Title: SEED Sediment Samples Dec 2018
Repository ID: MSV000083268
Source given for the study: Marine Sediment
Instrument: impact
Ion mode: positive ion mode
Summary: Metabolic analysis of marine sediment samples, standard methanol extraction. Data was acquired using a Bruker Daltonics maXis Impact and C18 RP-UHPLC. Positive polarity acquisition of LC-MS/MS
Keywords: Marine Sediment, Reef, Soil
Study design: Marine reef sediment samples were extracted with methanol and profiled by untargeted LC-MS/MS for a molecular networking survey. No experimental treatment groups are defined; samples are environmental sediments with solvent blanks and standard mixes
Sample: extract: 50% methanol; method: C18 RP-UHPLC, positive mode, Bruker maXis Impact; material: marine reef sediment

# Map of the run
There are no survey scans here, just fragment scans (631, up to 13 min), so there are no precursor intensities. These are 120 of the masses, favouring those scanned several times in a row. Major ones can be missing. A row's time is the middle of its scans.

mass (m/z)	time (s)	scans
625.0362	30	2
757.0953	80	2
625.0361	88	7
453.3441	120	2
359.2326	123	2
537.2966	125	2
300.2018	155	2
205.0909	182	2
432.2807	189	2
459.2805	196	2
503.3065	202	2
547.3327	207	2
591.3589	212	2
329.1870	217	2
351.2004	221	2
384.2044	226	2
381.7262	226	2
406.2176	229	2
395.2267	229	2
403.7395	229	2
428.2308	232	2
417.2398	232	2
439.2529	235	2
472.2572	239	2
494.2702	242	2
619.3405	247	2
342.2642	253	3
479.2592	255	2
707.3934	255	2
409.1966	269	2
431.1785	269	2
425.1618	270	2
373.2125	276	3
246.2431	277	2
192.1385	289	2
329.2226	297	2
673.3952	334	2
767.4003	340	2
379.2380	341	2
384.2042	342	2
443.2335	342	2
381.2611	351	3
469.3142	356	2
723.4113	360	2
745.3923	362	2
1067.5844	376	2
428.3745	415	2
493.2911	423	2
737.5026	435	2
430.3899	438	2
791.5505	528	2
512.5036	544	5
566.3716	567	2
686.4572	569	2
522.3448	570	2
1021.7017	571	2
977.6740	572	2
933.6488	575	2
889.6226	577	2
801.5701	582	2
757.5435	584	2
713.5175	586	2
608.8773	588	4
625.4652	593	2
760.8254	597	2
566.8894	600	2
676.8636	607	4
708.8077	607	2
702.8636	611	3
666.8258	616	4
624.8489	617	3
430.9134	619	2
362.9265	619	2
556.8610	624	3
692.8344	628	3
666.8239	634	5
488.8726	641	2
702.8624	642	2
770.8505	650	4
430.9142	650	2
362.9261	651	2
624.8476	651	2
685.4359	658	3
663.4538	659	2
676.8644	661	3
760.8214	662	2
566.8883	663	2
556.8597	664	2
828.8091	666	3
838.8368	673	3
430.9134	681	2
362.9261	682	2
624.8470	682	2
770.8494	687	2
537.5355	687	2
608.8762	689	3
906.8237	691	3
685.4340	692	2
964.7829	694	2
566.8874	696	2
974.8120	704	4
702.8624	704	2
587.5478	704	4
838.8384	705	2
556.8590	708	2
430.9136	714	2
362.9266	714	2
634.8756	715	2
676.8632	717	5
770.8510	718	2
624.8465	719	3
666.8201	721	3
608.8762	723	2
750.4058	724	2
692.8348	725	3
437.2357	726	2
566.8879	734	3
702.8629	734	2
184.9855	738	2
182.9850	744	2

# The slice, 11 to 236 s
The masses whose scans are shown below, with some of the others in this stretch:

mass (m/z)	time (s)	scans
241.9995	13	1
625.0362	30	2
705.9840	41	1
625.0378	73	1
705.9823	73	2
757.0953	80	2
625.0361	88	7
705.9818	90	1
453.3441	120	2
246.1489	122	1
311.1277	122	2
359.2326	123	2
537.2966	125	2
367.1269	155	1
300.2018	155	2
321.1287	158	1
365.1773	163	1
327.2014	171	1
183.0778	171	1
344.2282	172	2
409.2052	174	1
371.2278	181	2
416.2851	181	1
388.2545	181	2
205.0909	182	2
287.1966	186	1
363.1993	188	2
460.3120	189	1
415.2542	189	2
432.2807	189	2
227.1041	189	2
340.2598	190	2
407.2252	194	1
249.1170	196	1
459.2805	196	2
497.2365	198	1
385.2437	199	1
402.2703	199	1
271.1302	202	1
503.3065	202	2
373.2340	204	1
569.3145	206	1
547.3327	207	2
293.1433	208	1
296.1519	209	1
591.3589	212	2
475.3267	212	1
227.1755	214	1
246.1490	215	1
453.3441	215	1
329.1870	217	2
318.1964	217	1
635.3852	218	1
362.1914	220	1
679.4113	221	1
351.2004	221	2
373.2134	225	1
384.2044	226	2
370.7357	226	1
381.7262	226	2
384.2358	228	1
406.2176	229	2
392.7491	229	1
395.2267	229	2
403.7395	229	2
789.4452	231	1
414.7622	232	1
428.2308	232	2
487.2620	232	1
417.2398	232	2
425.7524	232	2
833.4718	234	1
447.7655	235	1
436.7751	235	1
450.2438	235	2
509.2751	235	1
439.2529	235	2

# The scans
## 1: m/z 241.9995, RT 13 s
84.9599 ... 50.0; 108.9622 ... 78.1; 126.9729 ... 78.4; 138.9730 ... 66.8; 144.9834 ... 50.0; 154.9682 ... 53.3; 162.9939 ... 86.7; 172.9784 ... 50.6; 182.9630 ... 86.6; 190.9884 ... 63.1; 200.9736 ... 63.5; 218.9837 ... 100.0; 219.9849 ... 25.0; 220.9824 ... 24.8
Reads as inorganic or metal-containing ion.

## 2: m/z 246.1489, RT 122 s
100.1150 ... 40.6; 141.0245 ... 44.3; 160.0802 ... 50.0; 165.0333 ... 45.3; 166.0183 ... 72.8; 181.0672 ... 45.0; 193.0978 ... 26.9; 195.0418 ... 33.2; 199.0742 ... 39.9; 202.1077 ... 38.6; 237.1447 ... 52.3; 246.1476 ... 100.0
Best ion formula, uncertain: C15H20NO2+. A better scan would help confirm this. Some main peaks are unassigned, so the spectrum may be mixed.

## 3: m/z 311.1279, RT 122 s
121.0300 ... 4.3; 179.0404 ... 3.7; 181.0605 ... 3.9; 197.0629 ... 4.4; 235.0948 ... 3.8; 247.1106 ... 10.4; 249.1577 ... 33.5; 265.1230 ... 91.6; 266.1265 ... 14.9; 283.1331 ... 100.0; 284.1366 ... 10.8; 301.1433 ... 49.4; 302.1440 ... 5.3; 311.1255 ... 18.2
Best ion formula, uncertain: C19H19O4+.

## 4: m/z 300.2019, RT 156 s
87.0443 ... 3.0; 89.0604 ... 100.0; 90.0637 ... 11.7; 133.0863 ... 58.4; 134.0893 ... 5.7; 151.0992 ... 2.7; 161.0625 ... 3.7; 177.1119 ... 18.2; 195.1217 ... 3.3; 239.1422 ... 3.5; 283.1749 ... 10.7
[M+NH4]+ of C12H26O7, probably Hexaethylene glycol, OCCOCCOCCOCCOCCOCCO. Likely class: Organooxygen compounds. A better scan would help confirm this.
Fragment ions:
  m/z 89.0604 C4H9O2+
  m/z 133.0863 C6H13O3+
  m/z 283.1749 C12H27O7+ (loss of NH3)
Chance of each structure for C12H26O7 [M+NH4]+:
  Hexaethylene glycol, OCCOCCOCCOCCOCCOCCO: 84%
  something else: 16%

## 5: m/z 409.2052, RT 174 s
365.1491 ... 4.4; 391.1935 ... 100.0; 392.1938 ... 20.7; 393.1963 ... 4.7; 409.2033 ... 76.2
Best ion formula, uncertain: C23H29N4OS+. A better scan would help confirm this.
Fragment ions:
  m/z 391.1935 C23H27N4S+ (loss of H2O)
  m/z 409.2033 C23H29N4OS+ precursor

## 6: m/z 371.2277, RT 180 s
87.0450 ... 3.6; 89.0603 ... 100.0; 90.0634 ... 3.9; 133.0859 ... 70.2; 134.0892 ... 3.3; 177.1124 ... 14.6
Octaethylene glycol, OCCOCCOCCOCCOCCOCCOCCOCCO; C16H34O9, [M+H]+. No standard was run.
Fragment ions:
  m/z 89.0603 C4H9O2+
  m/z 133.0859 C6H13O3+
  m/z 177.1124 C8H17O4+
Chance of each structure for C16H34O9 [M+H]+:
  Octaethylene glycol, OCCOCCOCCOCCOCCOCCOCCOCCO: 92%
  something else: 8%

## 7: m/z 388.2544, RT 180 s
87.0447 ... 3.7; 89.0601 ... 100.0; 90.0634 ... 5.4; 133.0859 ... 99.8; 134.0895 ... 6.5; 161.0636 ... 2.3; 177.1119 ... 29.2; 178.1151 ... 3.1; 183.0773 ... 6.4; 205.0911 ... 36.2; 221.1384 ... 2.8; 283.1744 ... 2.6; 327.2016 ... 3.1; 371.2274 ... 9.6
Elutes with scan 6, and together they fit one molecule, C16H34O9, as [M+H]+ there and [M+NH4]+ here. [M+NH4]+ of C16H34O9, probably Octaethylene glycol, OCCOCCOCCOCCOCCOCCOCCOCCO. Likely class: Organooxygen compounds.
Fragment ions:
  m/z 89.0601 C4H9O2+
  m/z 133.0859 C6H13O3+
  m/z 177.1119 C8H17O4+
  m/z 371.2274 C16H35O9+ (loss of NH3)
Chance of each structure for C16H34O9 [M+NH4]+:
  Octaethylene glycol, OCCOCCOCCOCCOCCOCCOCCOCCO: 88%
  something else: 12%

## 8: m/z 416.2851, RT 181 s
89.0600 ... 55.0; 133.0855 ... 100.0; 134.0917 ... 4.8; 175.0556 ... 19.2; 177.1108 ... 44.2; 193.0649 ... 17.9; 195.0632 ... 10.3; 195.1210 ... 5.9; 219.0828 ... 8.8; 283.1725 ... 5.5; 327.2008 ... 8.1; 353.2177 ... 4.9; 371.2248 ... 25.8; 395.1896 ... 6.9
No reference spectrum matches. No formula scored well. Small ions: 133.0855 C6H13O3+, 89.0600 C4H9O2+. Often a marker: 133.0855 (polyethylene glycol unit), 89.0600 (polyethylene glycol unit); isomers are possible.

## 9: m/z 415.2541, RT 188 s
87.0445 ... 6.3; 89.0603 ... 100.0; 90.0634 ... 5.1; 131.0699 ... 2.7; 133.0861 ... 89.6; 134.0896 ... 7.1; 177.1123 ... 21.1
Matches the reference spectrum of Nonaethylene glycol. Formula C18H38O10, ion [M+H]+, structure O(CCO)CCOCCOCCOCCOCCOCCOCCOCCO.
Fragment ions:
  m/z 87.0445 C4H7O2+
  m/z 89.0603 C4H9O2+
  m/z 131.0699 C6H11O3+
  m/z 133.0861 C6H13O3+
  m/z 177.1123 C8H17O4+

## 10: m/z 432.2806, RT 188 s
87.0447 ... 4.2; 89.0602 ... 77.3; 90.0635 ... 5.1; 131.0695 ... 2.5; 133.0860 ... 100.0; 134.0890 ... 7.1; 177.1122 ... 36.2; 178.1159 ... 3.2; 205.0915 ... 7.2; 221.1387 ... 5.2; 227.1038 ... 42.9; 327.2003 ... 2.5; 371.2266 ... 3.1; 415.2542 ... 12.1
Comes out with scan 9, and the two masses fit one molecule, C18H38O10, as [M+H]+ there and [M+NH4]+ here. [M+NH4]+ of C18H38O10, probably Nonaethylene glycol, OCCOCCOCCOCCOCCOCCOCCOCCOCCO. Likely class: Organooxygen compounds.
Fragment ions:
  m/z 87.0447 C4H7O2+
  m/z 89.0602 C4H9O2+
  m/z 133.0860 C6H13O3+
  m/z 177.1122 C8H17O4+
  m/z 221.1387 C10H21O5+
  m/z 415.2542 C18H39O10+ (loss of NH3)
Chance of each structure for C18H38O10 [M+NH4]+:
  Nonaethylene glycol, OCCOCCOCCOCCOCCOCCOCCOCCOCCO: 86%
  something else: 14%

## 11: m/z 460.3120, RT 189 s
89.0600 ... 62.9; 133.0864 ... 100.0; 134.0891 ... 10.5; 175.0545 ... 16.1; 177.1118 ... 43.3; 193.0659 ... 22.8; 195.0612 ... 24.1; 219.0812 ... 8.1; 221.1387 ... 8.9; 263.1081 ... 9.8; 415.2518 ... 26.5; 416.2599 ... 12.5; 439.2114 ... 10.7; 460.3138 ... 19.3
Tentatively PEG-10EO, CCOCCOCCOCCOCCOCCOCCOCCOCCOCCO (C20H42O10, [M+NH4]+). Likely class: Organooxygen compounds.
Fragment ions:
  m/z 89.0600 C4H9O2+
  m/z 133.0864 C6H13O3+
  m/z 177.1118 C8H17O4+
  m/z 221.1387 C10H21O5+
  m/z 415.2518 C18H39O10+ (loss of C2H7N)
  m/z 460.3138 C20H46NO10+ precursor
Chance of each structure for C20H42O10 [M+NH4]+:
  PEG-10EO, CCOCCOCCOCCOCCOCCOCCOCCOCCOCCO: 51%
  something else: 49%

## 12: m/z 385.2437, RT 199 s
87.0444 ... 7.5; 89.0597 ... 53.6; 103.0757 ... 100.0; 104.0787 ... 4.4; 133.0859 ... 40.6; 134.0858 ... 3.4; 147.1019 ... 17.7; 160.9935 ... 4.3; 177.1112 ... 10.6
Tentatively COCCOCCOCCOCCOCCOCCOCCOCCO (C17H36O9, [M+H]+).
Fragment ions:
  m/z 87.0444 C4H7O2+
  m/z 89.0597 C4H9O2+
  m/z 103.0757 C5H11O2+
  m/z 133.0859 C6H13O3+
  m/z 147.1019 C7H15O3+
  m/z 177.1112 C8H17O4+
Chance of each structure for C17H36O9 [M+H]+:
  COCCOCCOCCOCCOCCOCCOCCOCCO: 67%
  something else: 33%

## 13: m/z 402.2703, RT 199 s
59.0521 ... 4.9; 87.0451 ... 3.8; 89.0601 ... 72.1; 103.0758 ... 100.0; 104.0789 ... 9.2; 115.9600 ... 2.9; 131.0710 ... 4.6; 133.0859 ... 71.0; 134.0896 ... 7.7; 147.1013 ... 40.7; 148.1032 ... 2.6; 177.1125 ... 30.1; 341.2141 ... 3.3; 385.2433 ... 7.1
Appears at about the same time as scan 12, and the two masses fit one molecule, C17H36O9, as [M+H]+ there and [M+NH4]+ here. [M+NH4]+ of C17H36O9, probably COCCOCCOCCOCCOCCOCCOCCOCCO. Likely class: Organooxygen compounds.
Fragment ions:
  m/z 89.0601 C4H9O2+
  m/z 103.0758 C5H11O2+
  m/z 131.0710 C6H11O3+
  m/z 133.0859 C6H13O3+
  m/z 147.1013 C7H15O3+
  m/z 177.1125 C8H17O4+
  m/z 385.2433 C17H37O9+ (loss of NH3)
Chance of each structure for C17H36O9 [M+NH4]+:
  COCCOCCOCCOCCOCCOCCOCCOCCO: 77%
  something else: 23%

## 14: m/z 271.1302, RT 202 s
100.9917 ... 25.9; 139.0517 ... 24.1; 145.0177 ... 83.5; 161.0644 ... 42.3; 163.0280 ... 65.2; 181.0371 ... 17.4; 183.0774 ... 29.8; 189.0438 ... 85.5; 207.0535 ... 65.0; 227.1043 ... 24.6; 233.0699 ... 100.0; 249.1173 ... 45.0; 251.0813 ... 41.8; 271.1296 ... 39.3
Reads as calcium adduct ion (CaC9H24N2O3Na+).

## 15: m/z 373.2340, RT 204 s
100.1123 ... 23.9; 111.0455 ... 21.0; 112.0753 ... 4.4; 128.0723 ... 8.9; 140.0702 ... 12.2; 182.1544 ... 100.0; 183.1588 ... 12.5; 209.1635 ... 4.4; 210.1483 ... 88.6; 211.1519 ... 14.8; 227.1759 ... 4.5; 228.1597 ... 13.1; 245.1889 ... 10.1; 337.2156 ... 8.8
[M+H]+ of C18H32N2O6, probably O=C(O)CCCCC(=O)NCCCCCCNC(=O)CCCCC(=O)O.
Fragment ions:
  m/z 100.1123 C6H14N+
  m/z 112.0753 C6H10NO+
  m/z 140.0702 C7H10NO2+
  m/z 182.1544 C11H20NO+
  m/z 210.1483 C12H20NO2+
  m/z 227.1759 C12H23N2O2+
  m/z 228.1597 C12H22NO3+
  m/z 245.1889 C17H25O+
Chance of each structure for C18H32N2O6 [M+H]+:
  O=C(O)CCCCC(=O)NCCCCCCNC(=O)CCCCC(=O)O: 78%
  something else: 22%

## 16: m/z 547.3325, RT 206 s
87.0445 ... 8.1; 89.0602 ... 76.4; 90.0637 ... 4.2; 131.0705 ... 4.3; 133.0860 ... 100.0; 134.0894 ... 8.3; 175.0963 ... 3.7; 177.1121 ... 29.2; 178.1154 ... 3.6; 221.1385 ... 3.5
[M+H]+ of C24H50O13, probably dodecaethylene glycol, OCCOCCOCCOCCOCCOCCOCCOCCOCCOCCOCCOCCO.
Fragment ions:
  m/z 87.0445 C4H7O2+
  m/z 89.0602 C4H9O2+
  m/z 131.0705 C6H11O3+
  m/z 133.0860 C6H13O3+
  m/z 177.1121 C8H17O4+
Chance of each structure for C24H50O13 [M+H]+:
  dodecaethylene glycol, OCCOCCOCCOCCOCCOCCOCCOCCOCCOCCOCCOCCO: 83%
  something else: 17%

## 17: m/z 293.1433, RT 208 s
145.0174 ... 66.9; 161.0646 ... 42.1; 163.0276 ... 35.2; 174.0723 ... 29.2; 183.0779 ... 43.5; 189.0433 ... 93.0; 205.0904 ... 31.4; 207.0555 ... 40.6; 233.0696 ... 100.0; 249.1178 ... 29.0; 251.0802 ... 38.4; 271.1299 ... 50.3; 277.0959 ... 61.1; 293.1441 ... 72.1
Reads as calcium adduct ion (CaC15H25O3+).

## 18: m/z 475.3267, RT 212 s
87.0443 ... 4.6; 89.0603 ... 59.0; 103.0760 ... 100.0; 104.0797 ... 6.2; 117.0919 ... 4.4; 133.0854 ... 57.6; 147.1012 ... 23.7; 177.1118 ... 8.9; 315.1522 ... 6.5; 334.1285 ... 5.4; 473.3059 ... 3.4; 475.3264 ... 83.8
Ion C24H44N4NaO4+, likely [M+Na]+ of C24H44N4O4; structure open. Another ion of the same compound would help confirm this.
Fragment ions:
  m/z 87.0443 C4H7O2+
  m/z 103.0760 C5H11O2+
  m/z 147.1012 C7H15O3+
  m/z 475.3264 C24H44N4NaO4+ precursor

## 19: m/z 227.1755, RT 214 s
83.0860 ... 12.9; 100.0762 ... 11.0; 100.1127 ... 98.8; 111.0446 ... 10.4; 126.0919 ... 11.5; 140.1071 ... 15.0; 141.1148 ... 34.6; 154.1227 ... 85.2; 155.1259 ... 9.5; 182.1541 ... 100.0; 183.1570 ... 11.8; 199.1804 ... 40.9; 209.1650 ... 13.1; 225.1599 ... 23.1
Tentatively 1,8-diazacyclotetradecane-2,7-dione, O=C1CCCCC(=O)NCCCCCCN1 (C12H22N2O2, [M+H]+).
Fragment ions:
  m/z 83.0860 C6H11+
  m/z 100.0762 C5H10NO+
  m/z 100.1127 C6H14N+
  m/z 111.0446 C6H7O2+
  m/z 126.0919 C7H12NO+
  m/z 140.1071 C8H14NO+ (loss of C4H9NO)
  m/z 154.1227 C9H16NO+ (loss of C3H7NO)
  m/z 182.1541 C11H20NO+ (loss of CH3NO)
  m/z 199.1804 C11H23N2O+ (loss of CO)
  m/z 209.1650 C12H21N2O+ (loss of H2O)
Chance of each structure for C12H22N2O2 [M+H]+:
  1,8-diazacyclotetradecane-2,7-dione, O=C1CCCCC(=O)NCCCCCCN1: 58%
  something else: 42%

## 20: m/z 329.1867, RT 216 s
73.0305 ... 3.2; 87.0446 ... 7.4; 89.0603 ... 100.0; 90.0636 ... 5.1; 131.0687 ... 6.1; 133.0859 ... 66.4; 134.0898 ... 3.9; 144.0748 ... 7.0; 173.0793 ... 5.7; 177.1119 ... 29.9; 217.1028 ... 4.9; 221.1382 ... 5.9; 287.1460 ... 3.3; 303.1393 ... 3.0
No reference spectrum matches. No formula scored well. Small ions: 133.0859 C6H13O3+, 87.0446 C4H7O2+. Often a marker: 133.0859 (polyethylene glycol unit); isomers are possible.

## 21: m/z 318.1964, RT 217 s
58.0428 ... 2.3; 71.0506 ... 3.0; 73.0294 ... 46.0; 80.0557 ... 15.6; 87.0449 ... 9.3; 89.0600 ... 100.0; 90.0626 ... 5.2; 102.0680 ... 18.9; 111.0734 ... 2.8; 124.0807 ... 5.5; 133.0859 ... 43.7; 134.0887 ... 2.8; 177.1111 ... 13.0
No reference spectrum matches. No formula scored well. Small ions: 89.0600 C4H9O2+. Often a marker: 89.0600 (polyethylene glycol unit); isomers are possible.

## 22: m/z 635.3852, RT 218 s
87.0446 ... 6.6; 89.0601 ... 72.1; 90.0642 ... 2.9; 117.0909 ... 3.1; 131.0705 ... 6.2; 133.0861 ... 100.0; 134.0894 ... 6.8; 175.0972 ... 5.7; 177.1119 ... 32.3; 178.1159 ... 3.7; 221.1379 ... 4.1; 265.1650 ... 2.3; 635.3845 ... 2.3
[M+H]+ of C28H58O15, probably HO-PEG14-OH, OCCOCCOCCOCCOCCOCCOCCOCCOCCOCCOCCOCCOCCOCCO. Likely class: Organooxygen compounds.
Fragment ions:
  m/z 87.0446 C4H7O2+
  m/z 89.0601 C4H9O2+
  m/z 131.0705 C6H11O3+
  m/z 133.0861 C6H13O3+
  m/z 175.0972 C8H15O4+
  m/z 177.1119 C8H17O4+
  m/z 221.1379 C10H21O5+
  m/z 635.3845 C28H59O15+ precursor
Chance of each structure for C28H58O15 [M+H]+:
  HO-PEG14-OH, OCCOCCOCCOCCOCCOCCOCCOCCOCCOCCOCCOCCOCCOCCO: 82%
  something else: 18%

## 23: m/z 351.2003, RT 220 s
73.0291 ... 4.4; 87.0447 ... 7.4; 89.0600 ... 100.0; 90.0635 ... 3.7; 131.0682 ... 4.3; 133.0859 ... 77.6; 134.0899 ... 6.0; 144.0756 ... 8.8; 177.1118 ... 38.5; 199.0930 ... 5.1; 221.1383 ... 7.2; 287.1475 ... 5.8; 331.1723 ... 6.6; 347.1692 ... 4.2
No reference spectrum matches. Ranked ion formulas (unconfirmed): C16H31O8+ 0.18. Small ions: 133.0859 C6H13O3+, 89.0600 C4H9O2+. Often a marker: 133.0859 (polyethylene glycol unit), 89.0600 (polyethylene glycol unit); isomers are possible.

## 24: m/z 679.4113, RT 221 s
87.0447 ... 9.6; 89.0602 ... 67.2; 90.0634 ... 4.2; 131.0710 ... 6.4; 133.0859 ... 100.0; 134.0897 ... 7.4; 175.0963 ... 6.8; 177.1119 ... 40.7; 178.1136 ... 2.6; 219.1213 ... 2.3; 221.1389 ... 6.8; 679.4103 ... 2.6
Tentatively HO-PEG15-OH, OCCOCCOCCOCCOCCOCCOCCOCCOCCOCCOCCOCCOCCOCCOCCO (C30H62O16, [M+H]+). Likely class: Organooxygen compounds.
Fragment ions:
  m/z 87.0447 C4H7O2+
  m/z 89.0602 C4H9O2+
  m/z 131.0710 C6H11O3+
  m/z 133.0859 C6H13O3+
  m/z 175.0963 C8H15O4+
  m/z 177.1119 C8H17O4+
  m/z 221.1389 C10H21O5+
  m/z 679.4103 C30H63O16+ precursor
Chance of each structure for C30H62O16 [M+H]+:
  HO-PEG15-OH, OCCOCCOCCOCCOCCOCCOCCOCCOCCOCCOCCOCCOCCOCCOCCO: 69%
  something else: 31%

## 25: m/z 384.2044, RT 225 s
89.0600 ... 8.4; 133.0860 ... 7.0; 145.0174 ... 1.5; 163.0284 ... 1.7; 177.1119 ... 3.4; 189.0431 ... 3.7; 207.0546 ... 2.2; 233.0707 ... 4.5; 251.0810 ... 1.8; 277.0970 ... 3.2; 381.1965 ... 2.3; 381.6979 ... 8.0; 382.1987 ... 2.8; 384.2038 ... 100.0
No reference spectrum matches. No formula scored well. Small ions: 133.0860 C6H13O3+, 89.0600 C4H9O2+. Often a marker: 133.0860 (polyethylene glycol unit), 89.0600 (polyethylene glycol unit); isomers are possible.

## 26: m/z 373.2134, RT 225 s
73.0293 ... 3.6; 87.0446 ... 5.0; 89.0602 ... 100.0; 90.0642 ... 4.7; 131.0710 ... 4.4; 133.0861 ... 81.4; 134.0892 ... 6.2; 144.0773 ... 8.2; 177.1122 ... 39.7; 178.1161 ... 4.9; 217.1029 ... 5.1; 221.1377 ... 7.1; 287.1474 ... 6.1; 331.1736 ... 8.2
Reads as magnesium adduct ion (MgC17H35NO4S+).

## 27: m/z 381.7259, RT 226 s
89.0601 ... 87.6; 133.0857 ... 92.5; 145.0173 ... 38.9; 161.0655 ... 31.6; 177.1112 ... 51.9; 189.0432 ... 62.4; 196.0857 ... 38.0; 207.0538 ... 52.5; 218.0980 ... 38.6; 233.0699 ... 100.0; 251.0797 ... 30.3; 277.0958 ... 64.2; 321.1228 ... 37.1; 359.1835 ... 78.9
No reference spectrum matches. No formula scored well. Small ions: 133.0857 C6H13O3+, 89.0601 C4H9O2+. Often a marker: 133.0857 (polyethylene glycol unit), 89.0601 (polyethylene glycol unit); isomers are possible.

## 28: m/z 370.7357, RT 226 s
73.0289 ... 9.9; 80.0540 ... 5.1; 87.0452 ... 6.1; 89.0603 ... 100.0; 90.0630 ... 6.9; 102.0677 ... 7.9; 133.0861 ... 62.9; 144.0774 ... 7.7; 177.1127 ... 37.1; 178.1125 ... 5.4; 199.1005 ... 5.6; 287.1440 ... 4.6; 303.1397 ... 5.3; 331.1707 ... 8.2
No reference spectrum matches. No formula scored well. Small ions: 133.0861 C6H13O3+, 73.0289 C3H5O2+. Often a marker: 133.0861 (polyethylene glycol unit); isomers are possible.

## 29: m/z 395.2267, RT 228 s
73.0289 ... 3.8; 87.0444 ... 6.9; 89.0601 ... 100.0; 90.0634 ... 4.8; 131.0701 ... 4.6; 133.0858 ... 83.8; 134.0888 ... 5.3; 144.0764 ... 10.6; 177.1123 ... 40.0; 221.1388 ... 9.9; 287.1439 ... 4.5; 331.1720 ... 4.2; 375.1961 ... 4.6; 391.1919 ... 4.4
Reads as magnesium adduct ion (MgC18H33N3O5+).

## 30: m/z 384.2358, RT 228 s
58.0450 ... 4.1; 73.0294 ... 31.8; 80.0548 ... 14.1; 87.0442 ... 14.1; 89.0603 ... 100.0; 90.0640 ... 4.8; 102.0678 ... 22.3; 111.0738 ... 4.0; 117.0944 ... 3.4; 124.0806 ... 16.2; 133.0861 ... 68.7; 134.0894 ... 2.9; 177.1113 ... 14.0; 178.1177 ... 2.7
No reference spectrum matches. No formula scored well. Small ions: 133.0861 C6H13O3+, 87.0442 C4H7O2+. Often a marker: 133.0861 (polyethylene glycol unit); isomers are possible.

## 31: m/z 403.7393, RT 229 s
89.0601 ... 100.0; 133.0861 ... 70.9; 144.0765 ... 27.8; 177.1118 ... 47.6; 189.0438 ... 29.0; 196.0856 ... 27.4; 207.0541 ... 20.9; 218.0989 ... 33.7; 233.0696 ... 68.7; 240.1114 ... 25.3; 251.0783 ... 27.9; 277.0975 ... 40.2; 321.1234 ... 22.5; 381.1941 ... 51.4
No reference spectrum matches. No formula scored well. Small ions: 144.0765 C5H10N3O2+, 133.0861 C6H13O3+, 89.0601 C4H9O2+. Often a marker: 133.0861 (polyethylene glycol unit), 89.0601 (polyethylene glycol unit); isomers are possible.

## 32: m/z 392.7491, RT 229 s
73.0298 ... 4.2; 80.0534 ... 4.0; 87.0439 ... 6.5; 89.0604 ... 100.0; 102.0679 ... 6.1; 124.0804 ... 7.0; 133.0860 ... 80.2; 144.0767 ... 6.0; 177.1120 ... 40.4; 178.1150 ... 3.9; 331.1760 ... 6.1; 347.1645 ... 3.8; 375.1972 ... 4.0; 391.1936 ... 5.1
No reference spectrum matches. No formula scored well. Small ions: 144.0767 C5H10N3O2+, 133.0860 C6H13O3+, 87.0439 C4H7O2+. Often a marker: 133.0860 (polyethylene glycol unit); isomers are possible.

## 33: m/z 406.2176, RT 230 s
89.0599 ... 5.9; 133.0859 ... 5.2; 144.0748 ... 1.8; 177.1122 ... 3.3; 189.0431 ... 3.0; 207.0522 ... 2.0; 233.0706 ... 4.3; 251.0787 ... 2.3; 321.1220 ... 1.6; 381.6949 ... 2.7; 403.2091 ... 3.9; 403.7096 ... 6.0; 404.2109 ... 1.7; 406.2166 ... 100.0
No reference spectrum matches. No formula scored well. Small ions: 133.0859 C6H13O3+, 89.0599 C4H9O2+. Often a marker: 133.0859 (polyethylene glycol unit), 89.0599 (polyethylene glycol unit); isomers are possible.

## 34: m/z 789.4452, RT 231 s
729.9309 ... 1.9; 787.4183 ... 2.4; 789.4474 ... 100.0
Best ion formula, uncertain: C34H70NaO18+. A better scan would help confirm this.

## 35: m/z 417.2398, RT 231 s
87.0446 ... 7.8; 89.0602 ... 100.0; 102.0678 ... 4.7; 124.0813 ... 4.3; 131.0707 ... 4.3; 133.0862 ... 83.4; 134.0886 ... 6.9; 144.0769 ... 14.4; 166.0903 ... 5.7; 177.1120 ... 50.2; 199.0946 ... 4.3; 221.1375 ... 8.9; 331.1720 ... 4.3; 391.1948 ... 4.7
Reads as magnesium adduct ion (MgC13H37N4O9+).

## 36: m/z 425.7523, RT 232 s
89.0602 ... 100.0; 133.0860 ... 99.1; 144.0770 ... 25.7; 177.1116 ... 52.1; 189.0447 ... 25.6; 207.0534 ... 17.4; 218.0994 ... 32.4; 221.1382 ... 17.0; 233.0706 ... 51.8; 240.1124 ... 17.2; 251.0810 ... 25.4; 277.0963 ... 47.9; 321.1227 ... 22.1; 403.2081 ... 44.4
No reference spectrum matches. No formula scored well. Small ions: 133.0860 C6H13O3+, 89.0602 C4H9O2+. Often a marker: 133.0860 (polyethylene glycol unit), 89.0602 (polyethylene glycol unit); isomers are possible.

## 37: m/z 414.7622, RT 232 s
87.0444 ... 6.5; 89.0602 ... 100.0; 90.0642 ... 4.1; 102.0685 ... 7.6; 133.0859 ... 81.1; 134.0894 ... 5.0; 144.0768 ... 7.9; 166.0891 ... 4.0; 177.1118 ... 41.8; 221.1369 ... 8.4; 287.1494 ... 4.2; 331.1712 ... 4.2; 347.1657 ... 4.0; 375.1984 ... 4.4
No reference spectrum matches. No formula scored well. Small ions: 144.0768 C5H10N3O2+, 133.0859 C6H13O3+, 89.0602 C4H9O2+, 87.0444 C4H7O2+. Often a marker: 133.0859 (polyethylene glycol unit), 89.0602 (polyethylene glycol unit); isomers are possible.

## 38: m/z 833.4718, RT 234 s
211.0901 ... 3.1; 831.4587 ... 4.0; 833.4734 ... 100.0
Best ion formula, uncertain: C36H74NaO19+. A better scan would help confirm this.

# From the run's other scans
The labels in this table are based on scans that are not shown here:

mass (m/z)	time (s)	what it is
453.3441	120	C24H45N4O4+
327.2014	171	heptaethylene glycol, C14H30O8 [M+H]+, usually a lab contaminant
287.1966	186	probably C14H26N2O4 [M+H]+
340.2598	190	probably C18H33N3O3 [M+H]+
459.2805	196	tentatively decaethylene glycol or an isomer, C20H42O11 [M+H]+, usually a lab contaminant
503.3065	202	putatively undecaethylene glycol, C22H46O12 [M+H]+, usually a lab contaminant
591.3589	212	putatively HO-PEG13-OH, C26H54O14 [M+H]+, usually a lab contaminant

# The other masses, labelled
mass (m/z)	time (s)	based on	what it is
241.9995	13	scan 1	probably an inorganic or metal-containing ion
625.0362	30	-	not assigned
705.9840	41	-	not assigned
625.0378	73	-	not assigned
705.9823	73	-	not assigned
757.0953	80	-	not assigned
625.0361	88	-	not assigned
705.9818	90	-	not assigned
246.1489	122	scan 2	tentatively C15H20NO2+ (the spectrum may be mixed)
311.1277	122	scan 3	tentatively C19H19O4+
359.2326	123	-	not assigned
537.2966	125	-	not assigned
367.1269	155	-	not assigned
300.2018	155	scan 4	likely Hexaethylene glycol, C12H26O7 [M+NH4]+, usually a lab contaminant
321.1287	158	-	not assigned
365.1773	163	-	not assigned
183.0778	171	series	probably an ethoxylated polymer, one of a series 44.026 Da apart in neutral mass
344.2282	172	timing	probably [M+NH4]+ of the molecule that gives 327.2014 (heptaethylene glycol), usually a lab contaminant
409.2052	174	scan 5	tentatively C23H29N4OS+
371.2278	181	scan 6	Octaethylene glycol, C16H34O9 [M+H]+, usually a lab contaminant
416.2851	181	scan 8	not assigned
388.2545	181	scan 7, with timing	probably [M+NH4]+ of the molecule that gives 371.2278 (Octaethylene glycol), usually a lab contaminant
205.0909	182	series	probably an ethoxylated polymer, one of a series 44.026 Da apart in neutral mass
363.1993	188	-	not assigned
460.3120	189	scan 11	tentatively PEG-10EO, C20H42O10 [M+NH4]+, usually a lab contaminant
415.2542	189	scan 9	putatively Nonaethylene glycol, C18H38O10 [M+H]+, usually a lab contaminant
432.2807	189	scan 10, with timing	probably [M+NH4]+ of the molecule that gives 415.2542 (putatively Nonaethylene glycol), usually a lab contaminant
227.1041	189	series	probably an ethoxylated polymer, one of a series 44.026 Da apart in neutral mass
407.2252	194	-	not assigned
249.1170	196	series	probably an ethoxylated polymer, one of a series 44.026 Da apart in neutral mass
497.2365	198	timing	probably [M+K]+ of the molecule that gives 459.2805 (tentatively decaethylene glycol or an isomer), usually a lab contaminant
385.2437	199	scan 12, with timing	probably [M+H]+ of the molecule that gives 402.2703 (likely COCCOCCOCCOCCOCCOCCOCCOCCO), usually a lab contaminant
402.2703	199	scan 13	likely COCCOCCOCCOCCOCCOCCOCCOCCO, C17H36O9 [M+NH4]+, usually a lab contaminant
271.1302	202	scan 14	probably a calcium adduct ion, in a PEG-type series, so probably a contaminant
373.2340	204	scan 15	likely O=C(O)CCCCC(=O)NCCCCCCNC(=O)CCCCC(=O)O, C18H32N2O6 [M+H]+, usually a lab contaminant
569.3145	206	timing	probably [M+Na]+ of the molecule that gives 547.3327 (likely dodecaethylene glycol), usually a lab contaminant
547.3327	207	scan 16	likely dodecaethylene glycol, C24H50O13 [M+H]+, usually a lab contaminant
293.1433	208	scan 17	probably a calcium adduct ion, in a PEG-type series, so probably a contaminant
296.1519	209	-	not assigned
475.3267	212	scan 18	probably C24H44N4O4 [M+Na]+
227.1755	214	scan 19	tentatively 1,8-diazacyclotetradecane-2,7-dione, C12H22N2O2 [M+H]+, usually a lab contaminant
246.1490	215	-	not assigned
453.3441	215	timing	probably [2M+H]+ of the molecule that gives 227.1755 (tentatively 1,8-diazacyclotetradecane-2,7-dione), usually a lab contaminant
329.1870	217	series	probably an ethoxylated polymer, one of a series 44.026 Da apart in neutral mass
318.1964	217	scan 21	not assigned
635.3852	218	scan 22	likely HO-PEG14-OH, C28H58O15 [M+H]+, usually a lab contaminant
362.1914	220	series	probably an ethoxylated polymer, one of a series 44.026 Da apart in neutral mass
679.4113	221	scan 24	tentatively HO-PEG15-OH, C30H62O16 [M+H]+, usually a lab contaminant
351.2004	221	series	probably an ethoxylated polymer, one of a series 44.026 Da apart in neutral mass
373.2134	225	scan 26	probably a magnesium adduct ion, in a PEG-type series, so probably a contaminant
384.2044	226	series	probably an ethoxylated polymer, one of a series 44.026 Da apart in neutral mass
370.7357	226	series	probably an ethoxylated polymer, one of a series 44.026 Da apart in neutral mass
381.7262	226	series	probably an ethoxylated polymer, one of a series 44.026 Da apart in neutral mass
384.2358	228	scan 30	not assigned
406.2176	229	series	probably an ethoxylated polymer, one of a series 44.026 Da apart in neutral mass
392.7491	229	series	probably an ethoxylated polymer, one of a series 44.026 Da apart in neutral mass
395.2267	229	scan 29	probably a magnesium adduct ion, in a PEG-type series, so probably a contaminant
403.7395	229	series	probably an ethoxylated polymer, one of a series 44.026 Da apart in neutral mass
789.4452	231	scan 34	tentatively C34H70NaO18+
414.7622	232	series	probably an ethoxylated polymer, one of a series 44.026 Da apart in neutral mass
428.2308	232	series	probably an ethoxylated polymer, one of a series 44.026 Da apart in neutral mass
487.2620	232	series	probably an ethoxylated polymer, one of a series 44.026 Da apart in neutral mass
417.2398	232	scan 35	probably a magnesium adduct ion, in a PEG-type series, so probably a contaminant
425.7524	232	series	probably an ethoxylated polymer, one of a series 44.026 Da apart in neutral mass
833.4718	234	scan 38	tentatively C36H74NaO19+
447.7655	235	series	probably an ethoxylated polymer, one of a series 44.026 Da apart in neutral mass
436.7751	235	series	probably an ethoxylated polymer, one of a series 44.026 Da apart in neutral mass
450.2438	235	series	probably an ethoxylated polymer, one of a series 44.026 Da apart in neutral mass
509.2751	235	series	probably an ethoxylated polymer, one of a series 44.026 Da apart in neutral mass
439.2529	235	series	probably an ethoxylated polymer, one of a series 44.026 Da apart in neutral mass

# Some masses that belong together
- At 171 s, 2 masses probably come from one molecule, heptaethylene glycol (C14H30O8), usually a lab contaminant: 327.2014 [M+H]+ and 344.2282 [M+NH4]+.
- At 181 s, 2 masses probably come from one molecule, Octaethylene glycol (C16H34O9), usually a lab contaminant: 371.2278 [M+H]+ and 388.2545 [M+NH4]+.
- At 189 s, 2 masses probably come from one molecule, putatively Nonaethylene glycol (C18H38O10), usually a lab contaminant: 415.2542 [M+H]+ and 432.2807 [M+NH4]+.
- At 196 s, 2 masses probably come from one molecule, tentatively decaethylene glycol or an isomer (C20H42O11), usually a lab contaminant: 459.2805 [M+H]+ and 497.2365 [M+K]+.
- At 199 s, 2 masses probably come from one molecule, likely COCCOCCOCCOCCOCCOCCOCCOCCO (C17H36O9), usually a lab contaminant: 402.2703 [M+NH4]+ and 385.2437 [M+H]+.
- At 207 s, 2 masses probably come from one molecule, likely dodecaethylene glycol (C24H50O13), usually a lab contaminant: 547.3327 [M+H]+ and 569.3145 [M+Na]+.
- At 214 s, 2 masses probably come from one molecule, tentatively 1,8-diazacyclotetradecane-2,7-dione (C12H22N2O2), usually a lab contaminant: 227.1755 [M+H]+ and 453.3441 [2M+H]+.